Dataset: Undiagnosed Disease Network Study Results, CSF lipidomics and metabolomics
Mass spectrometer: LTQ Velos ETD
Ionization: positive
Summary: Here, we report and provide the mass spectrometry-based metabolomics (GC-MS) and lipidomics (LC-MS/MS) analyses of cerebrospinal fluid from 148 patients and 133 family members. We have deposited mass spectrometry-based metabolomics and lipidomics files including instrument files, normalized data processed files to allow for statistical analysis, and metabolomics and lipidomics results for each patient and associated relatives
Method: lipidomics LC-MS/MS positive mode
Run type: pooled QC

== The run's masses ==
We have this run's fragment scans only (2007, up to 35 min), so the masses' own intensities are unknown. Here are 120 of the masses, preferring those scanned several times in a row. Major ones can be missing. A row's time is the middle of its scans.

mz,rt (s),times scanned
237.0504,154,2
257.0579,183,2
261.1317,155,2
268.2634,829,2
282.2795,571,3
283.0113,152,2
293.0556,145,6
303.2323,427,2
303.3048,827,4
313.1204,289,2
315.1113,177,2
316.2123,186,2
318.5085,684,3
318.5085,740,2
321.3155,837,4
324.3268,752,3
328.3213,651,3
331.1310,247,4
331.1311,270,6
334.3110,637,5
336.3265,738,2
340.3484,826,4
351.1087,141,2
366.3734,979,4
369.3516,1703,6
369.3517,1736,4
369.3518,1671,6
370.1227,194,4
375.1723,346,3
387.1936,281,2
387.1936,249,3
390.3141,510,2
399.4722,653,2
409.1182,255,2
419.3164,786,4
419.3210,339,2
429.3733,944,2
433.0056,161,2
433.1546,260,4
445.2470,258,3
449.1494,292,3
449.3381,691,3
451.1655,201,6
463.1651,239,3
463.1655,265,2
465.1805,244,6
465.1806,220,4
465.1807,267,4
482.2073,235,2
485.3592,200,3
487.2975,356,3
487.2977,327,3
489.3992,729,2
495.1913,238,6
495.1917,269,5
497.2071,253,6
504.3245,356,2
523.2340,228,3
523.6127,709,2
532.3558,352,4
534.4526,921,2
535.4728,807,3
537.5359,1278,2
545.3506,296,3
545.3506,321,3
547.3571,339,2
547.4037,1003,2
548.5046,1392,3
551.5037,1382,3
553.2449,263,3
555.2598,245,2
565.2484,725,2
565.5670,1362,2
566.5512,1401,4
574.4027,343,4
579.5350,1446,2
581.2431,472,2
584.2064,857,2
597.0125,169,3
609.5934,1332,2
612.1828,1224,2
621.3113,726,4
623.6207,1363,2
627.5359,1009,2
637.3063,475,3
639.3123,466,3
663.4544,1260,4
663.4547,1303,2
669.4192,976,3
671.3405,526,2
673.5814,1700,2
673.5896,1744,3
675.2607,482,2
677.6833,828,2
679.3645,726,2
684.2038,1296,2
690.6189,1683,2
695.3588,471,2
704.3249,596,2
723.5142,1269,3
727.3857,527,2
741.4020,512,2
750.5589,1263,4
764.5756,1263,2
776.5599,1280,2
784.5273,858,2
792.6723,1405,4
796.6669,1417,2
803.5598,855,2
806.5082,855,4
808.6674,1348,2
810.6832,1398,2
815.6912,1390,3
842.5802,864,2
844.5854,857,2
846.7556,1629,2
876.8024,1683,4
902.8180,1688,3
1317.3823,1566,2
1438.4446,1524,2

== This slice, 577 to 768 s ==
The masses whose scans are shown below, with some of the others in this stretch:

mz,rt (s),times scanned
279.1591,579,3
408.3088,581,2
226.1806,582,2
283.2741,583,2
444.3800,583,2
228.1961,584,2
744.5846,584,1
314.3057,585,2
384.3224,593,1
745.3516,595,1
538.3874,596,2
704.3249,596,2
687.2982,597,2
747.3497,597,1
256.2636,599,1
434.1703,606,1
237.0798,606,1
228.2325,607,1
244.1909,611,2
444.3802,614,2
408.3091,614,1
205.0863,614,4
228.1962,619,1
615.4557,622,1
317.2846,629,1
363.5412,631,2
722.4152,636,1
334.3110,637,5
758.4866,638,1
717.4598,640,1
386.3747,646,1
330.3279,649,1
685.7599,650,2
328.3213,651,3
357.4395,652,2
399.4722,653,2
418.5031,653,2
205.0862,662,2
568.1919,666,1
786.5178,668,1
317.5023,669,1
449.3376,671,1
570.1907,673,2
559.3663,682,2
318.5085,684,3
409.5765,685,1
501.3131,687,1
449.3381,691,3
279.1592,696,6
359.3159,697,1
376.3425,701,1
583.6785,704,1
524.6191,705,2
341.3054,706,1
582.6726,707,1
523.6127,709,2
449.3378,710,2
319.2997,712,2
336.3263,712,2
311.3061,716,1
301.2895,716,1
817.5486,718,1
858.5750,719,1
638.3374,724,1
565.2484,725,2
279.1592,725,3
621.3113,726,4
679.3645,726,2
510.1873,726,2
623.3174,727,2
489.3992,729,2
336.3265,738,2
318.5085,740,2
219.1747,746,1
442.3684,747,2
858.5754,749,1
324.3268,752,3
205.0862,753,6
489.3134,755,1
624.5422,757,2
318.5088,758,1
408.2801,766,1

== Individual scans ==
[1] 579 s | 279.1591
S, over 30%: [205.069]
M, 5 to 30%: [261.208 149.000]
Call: The ion is C16H23O4+. This scan alone may not settle the call. Some main peaks are unassigned, so the spectrum may be mixed.

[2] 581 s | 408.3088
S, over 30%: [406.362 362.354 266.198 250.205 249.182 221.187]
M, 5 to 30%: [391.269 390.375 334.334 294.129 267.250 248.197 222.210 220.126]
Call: Best ion formula, uncertain: C22H43NNaO4+. Another ion of the same compound would help confirm this. Some main peaks are unassigned, so the spectrum may be mixed.

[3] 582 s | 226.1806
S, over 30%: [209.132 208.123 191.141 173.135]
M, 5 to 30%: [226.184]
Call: The ion is C13H24NO2+. This scan alone may not settle the call. Some main peaks are unassigned, so the spectrum may be mixed.

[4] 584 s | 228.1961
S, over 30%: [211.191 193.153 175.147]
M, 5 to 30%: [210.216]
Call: Best ion formula, uncertain: C13H26NO2+. This scan alone may not settle the call.

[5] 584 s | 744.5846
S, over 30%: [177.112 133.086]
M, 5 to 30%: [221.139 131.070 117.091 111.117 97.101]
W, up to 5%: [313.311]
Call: Peaks explained: 177.112 C8H17O4+, 133.086 C6H13O3+, 117.091 C6H13O2+, 97.101 C7H13+. [M+NH4]+ of C38H78O12; a weak lead is CCCCCCCCCCCCCCCCOCCOCCOCCOCCOCCOCCOCCOCCOCCOCCOCCO or something close to it. Likely class: Organooxygen compounds.

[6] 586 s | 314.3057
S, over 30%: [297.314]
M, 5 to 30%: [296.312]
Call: Best ion formula, uncertain: C19H40NO2+. Some main peaks are unassigned, so the spectrum may be mixed.

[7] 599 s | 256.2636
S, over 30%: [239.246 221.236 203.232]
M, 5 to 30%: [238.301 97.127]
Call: Best ion formula, uncertain: C16H34NO+.

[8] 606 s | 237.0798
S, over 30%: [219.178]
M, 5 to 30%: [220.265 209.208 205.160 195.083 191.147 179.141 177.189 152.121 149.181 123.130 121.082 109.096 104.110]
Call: Best ion formula, uncertain: C12H14ClN2O+. This scan alone may not settle the call. Some main peaks are unassigned, so the spectrum may be mixed.

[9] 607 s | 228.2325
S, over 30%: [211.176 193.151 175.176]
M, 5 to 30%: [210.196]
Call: Best ion formula, uncertain: C14H30NO+. This scan alone may not settle the call. Some main peaks are unassigned, so the spectrum may be mixed.

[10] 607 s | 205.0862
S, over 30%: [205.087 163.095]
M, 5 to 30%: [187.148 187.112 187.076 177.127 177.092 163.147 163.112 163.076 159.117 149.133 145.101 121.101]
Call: Precursor loses H2O to 187.076, CO to 177.092, C2H2O to 163.076. Best ion formula, uncertain: C12H13O3+. This scan alone may not settle the call.

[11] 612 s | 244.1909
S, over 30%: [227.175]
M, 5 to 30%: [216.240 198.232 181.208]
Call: The ion is C13H26NO3+. This scan alone may not settle the call. Some main peaks are unassigned, so the spectrum may be mixed.

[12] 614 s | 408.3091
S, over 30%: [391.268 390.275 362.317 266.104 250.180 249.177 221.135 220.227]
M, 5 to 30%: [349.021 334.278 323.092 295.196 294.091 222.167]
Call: Best ion formula, uncertain: C22H43NNaO4+. This scan alone may not settle the call.

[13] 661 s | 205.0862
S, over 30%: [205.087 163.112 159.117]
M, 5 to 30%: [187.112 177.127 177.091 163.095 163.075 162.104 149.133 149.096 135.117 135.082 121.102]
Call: Precursor loses CO to 177.091, C2H2O to 163.075. Best ion formula, uncertain: C12H13O3+. This scan alone may not settle the call.

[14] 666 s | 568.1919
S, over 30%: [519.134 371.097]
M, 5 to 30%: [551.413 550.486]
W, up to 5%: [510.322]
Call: Reads as siloxane background ion. This scan alone may not settle the call.

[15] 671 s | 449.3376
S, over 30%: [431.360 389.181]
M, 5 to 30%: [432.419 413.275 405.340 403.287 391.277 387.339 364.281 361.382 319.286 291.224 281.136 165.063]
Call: Best ion formula, uncertain: C26H45N2O4+. This scan alone may not settle the call.

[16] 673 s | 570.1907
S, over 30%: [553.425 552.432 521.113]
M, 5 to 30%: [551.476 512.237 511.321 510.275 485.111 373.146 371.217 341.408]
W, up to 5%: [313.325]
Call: Best ion formula, uncertain: C28H32N3O8S+. Some main peaks are unassigned, so the spectrum may be mixed.

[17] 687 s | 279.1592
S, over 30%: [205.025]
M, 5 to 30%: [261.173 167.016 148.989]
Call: The ion is C16H23O4+. This scan alone may not settle the call. Some main peaks are unassigned, so the spectrum may be mixed.

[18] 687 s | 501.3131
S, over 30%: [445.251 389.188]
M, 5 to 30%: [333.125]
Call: Precursor loses C4H8 to 445.251. Fragments: 445.251 C26H38O4P+, 389.188 C22H30O4P+, 333.125 C18H22O4P+. Ion C30H46O4P+, likely [M+H]+ of C30H45O4P; structure open.
Chance of each structure for C30H45O4P [M+H]+: CC1c2cc(C(C)(C)C)cc(C(C)(C)C)c2OP(=O)(O)Oc2c1cc(C(C)(C)C)cc2C(C)(C)C: 22% | Cc1c(C(C)(C)C)cc(C(C)(C)C)c2c1-c1c(C)c(C(C)(C)C)cc(C(C)(C)C)c1OP(=O)(O)O2: 6% | CC(C)(C)c1cc2c(c(C(C)(C)C)c1)OP(=O)(O)Oc1c(cc(C(C)(C)C)cc1C(C)(C)C)CC2: 4% | none of these: 68%

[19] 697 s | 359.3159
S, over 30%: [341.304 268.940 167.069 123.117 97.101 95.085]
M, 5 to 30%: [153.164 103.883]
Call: Peaks explained: 153.164 C11H21+, 123.117 C9H15+, 97.101 C7H13+, 95.085 C7H11+. The ion is C21H43O4+.

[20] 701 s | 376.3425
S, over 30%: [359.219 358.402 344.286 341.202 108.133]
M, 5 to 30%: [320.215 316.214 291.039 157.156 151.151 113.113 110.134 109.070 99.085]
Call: Best ion formula, uncertain: C21H46NO4+. This scan alone may not settle the call. Some main peaks are unassigned, so the spectrum may be mixed.

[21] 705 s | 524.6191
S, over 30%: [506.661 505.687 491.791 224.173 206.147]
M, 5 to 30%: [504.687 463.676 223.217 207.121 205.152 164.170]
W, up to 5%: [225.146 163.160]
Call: Reads as inorganic or metal-containing ion. This scan alone may not settle the call.

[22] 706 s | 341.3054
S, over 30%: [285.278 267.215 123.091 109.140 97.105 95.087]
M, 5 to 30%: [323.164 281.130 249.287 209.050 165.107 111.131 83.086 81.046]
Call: Best ion formula, uncertain: C21H41O3+.

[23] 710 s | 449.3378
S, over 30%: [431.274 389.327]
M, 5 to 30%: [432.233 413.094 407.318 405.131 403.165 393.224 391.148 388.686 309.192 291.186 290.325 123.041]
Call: Best ion formula, uncertain: C26H45N2O4+. This scan alone may not settle the call.

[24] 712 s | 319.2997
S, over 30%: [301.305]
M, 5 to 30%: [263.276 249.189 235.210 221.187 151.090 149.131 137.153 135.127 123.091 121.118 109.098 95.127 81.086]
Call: The ion is C22H39O+. This scan alone may not settle the call. Some main peaks are unassigned, so the spectrum may be mixed.

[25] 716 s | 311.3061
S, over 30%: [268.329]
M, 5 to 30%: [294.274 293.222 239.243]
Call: The ion is C19H39N2O+. This scan alone may not settle the call. Some main peaks are unassigned, so the spectrum may be mixed.

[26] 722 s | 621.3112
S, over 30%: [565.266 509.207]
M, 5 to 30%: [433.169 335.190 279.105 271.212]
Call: The ion is C33H51O7P2+. This scan alone may not settle the call.

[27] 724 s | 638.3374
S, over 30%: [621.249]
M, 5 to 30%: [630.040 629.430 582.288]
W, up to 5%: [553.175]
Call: Best ion formula, uncertain: C33H54NO7P2+. Another ion of the same compound would help confirm this. Some main peaks are unassigned, so the spectrum may be mixed.

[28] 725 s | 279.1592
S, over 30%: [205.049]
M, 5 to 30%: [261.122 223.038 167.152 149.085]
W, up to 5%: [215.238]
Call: The ion is C16H23O4+. This scan alone may not settle the call. Some main peaks are unassigned, so the spectrum may be mixed.

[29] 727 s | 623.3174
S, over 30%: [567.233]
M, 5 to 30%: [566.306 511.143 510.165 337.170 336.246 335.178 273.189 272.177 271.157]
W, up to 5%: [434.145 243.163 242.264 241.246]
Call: Best ion formula, uncertain: C33H51O7P2+. What was isolated is the M+2 isotope of that ion.

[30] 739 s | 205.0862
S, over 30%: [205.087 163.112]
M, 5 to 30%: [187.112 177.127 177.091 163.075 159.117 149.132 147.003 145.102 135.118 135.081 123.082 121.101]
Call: Precursor loses CO to 177.091, C2H2O to 163.075. Best ion formula, uncertain: C12H13O3+. This scan alone may not settle the call.

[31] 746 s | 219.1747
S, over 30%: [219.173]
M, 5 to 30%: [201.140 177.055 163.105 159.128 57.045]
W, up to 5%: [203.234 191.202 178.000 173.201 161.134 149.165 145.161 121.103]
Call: The ion is C15H23O+. This scan alone may not settle the call.

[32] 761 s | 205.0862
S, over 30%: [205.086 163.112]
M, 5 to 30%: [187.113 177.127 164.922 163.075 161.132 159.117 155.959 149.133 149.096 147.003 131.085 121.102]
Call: Precursor loses C2H2O to 163.075, C2H2O3 to 131.085. Best ion formula, uncertain: C12H13O3+. This scan alone may not settle the call.

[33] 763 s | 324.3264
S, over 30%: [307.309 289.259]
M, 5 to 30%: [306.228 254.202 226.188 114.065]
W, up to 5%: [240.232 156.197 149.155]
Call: The ion is C21H42NO+. This scan alone may not settle the call. Some main peaks are unassigned, so the spectrum may be mixed.

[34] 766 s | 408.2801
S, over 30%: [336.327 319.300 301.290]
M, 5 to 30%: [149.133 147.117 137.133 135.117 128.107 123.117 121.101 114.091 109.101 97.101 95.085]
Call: By mass alone: 135.117 C10H15+, 123.117 C9H15+, 109.101 C8H13+, 97.101 C7H13+, 95.085 C7H11+. Formula: undetermined. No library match.

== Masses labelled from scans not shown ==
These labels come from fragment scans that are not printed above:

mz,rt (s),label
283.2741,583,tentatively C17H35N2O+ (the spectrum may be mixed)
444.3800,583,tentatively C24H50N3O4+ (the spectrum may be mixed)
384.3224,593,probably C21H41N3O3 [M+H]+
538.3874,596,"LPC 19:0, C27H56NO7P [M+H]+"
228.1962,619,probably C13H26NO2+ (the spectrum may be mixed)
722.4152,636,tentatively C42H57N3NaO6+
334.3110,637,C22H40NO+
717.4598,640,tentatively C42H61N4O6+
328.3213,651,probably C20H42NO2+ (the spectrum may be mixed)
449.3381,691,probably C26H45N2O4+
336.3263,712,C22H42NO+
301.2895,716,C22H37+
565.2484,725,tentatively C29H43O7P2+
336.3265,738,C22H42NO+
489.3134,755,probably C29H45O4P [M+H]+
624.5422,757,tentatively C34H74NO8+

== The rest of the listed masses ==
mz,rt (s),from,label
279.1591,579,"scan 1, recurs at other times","probably C16H23O4+ (the spectrum may be mixed) (perhaps background, or a peak's tail)"
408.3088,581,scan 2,tentatively C22H43NNaO4+ (the spectrum may be mixed)
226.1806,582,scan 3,probably C13H24NO2+ (the spectrum may be mixed)
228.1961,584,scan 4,tentatively C13H26NO2+
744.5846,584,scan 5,"tentatively CCCCCCCCCCCCCCCCOCCOCCOCCOCCOCCOCCOCCOCCOCCOCCOCCO or an isomer, C38H78O12 [M+NH4]+, usually a lab contaminant"
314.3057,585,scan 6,tentatively C19H40NO2+ (the spectrum may be mixed)
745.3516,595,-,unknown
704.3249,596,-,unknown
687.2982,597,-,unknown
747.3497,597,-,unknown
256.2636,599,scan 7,tentatively C16H34NO+
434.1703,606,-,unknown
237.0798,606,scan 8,tentatively C12H14ClN2O+ (the spectrum may be mixed)
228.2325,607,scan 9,tentatively C14H30NO+ (the spectrum may be mixed)
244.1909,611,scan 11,probably C13H26NO3+ (the spectrum may be mixed)
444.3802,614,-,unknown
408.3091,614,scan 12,tentatively C22H43NNaO4+
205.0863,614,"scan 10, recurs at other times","tentatively C12H13O3+ (perhaps background, or a peak's tail)"
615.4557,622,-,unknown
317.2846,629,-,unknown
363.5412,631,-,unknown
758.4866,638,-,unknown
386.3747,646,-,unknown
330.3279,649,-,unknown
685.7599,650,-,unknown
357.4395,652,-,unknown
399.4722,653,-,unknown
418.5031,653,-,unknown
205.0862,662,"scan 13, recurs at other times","tentatively C12H13O3+ (perhaps background, or a peak's tail)"
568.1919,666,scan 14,probably a siloxane background ion
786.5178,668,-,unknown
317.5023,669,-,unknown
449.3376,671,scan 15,tentatively C26H45N2O4+
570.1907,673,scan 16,tentatively C28H32N3O8S+ (the spectrum may be mixed)
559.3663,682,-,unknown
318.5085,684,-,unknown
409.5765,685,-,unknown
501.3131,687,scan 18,probably C30H45O4P [M+H]+
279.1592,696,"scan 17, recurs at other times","probably C16H23O4+ (the spectrum may be mixed) (perhaps background, or a peak's tail)"
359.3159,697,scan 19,C21H43O4+
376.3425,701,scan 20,tentatively C21H46NO4+ (the spectrum may be mixed)
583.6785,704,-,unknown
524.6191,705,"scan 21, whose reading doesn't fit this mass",unknown
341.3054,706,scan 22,tentatively C21H41O3+
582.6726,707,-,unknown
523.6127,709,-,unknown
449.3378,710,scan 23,tentatively C26H45N2O4+
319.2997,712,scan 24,probably C22H39O+ (the spectrum may be mixed)
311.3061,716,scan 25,probably C19H39N2O+ (the spectrum may be mixed)
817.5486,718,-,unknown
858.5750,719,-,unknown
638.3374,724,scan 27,tentatively C33H54NO7P2+ (the spectrum may be mixed)
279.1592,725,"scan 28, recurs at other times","probably C16H23O4+ (the spectrum may be mixed) (perhaps background, or a peak's tail)"
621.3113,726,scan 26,probably C33H51O7P2+
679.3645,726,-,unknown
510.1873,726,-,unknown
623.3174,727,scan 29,perhaps an isotope peak of C33H51O7P2+
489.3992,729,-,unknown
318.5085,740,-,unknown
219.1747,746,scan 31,probably C15H23O+
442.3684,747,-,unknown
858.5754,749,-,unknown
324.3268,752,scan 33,probably C21H42NO+ (the spectrum may be mixed)
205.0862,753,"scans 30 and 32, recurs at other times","tentatively C12H13O3+ (perhaps background, or a peak's tail)"
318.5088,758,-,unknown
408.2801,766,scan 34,unknown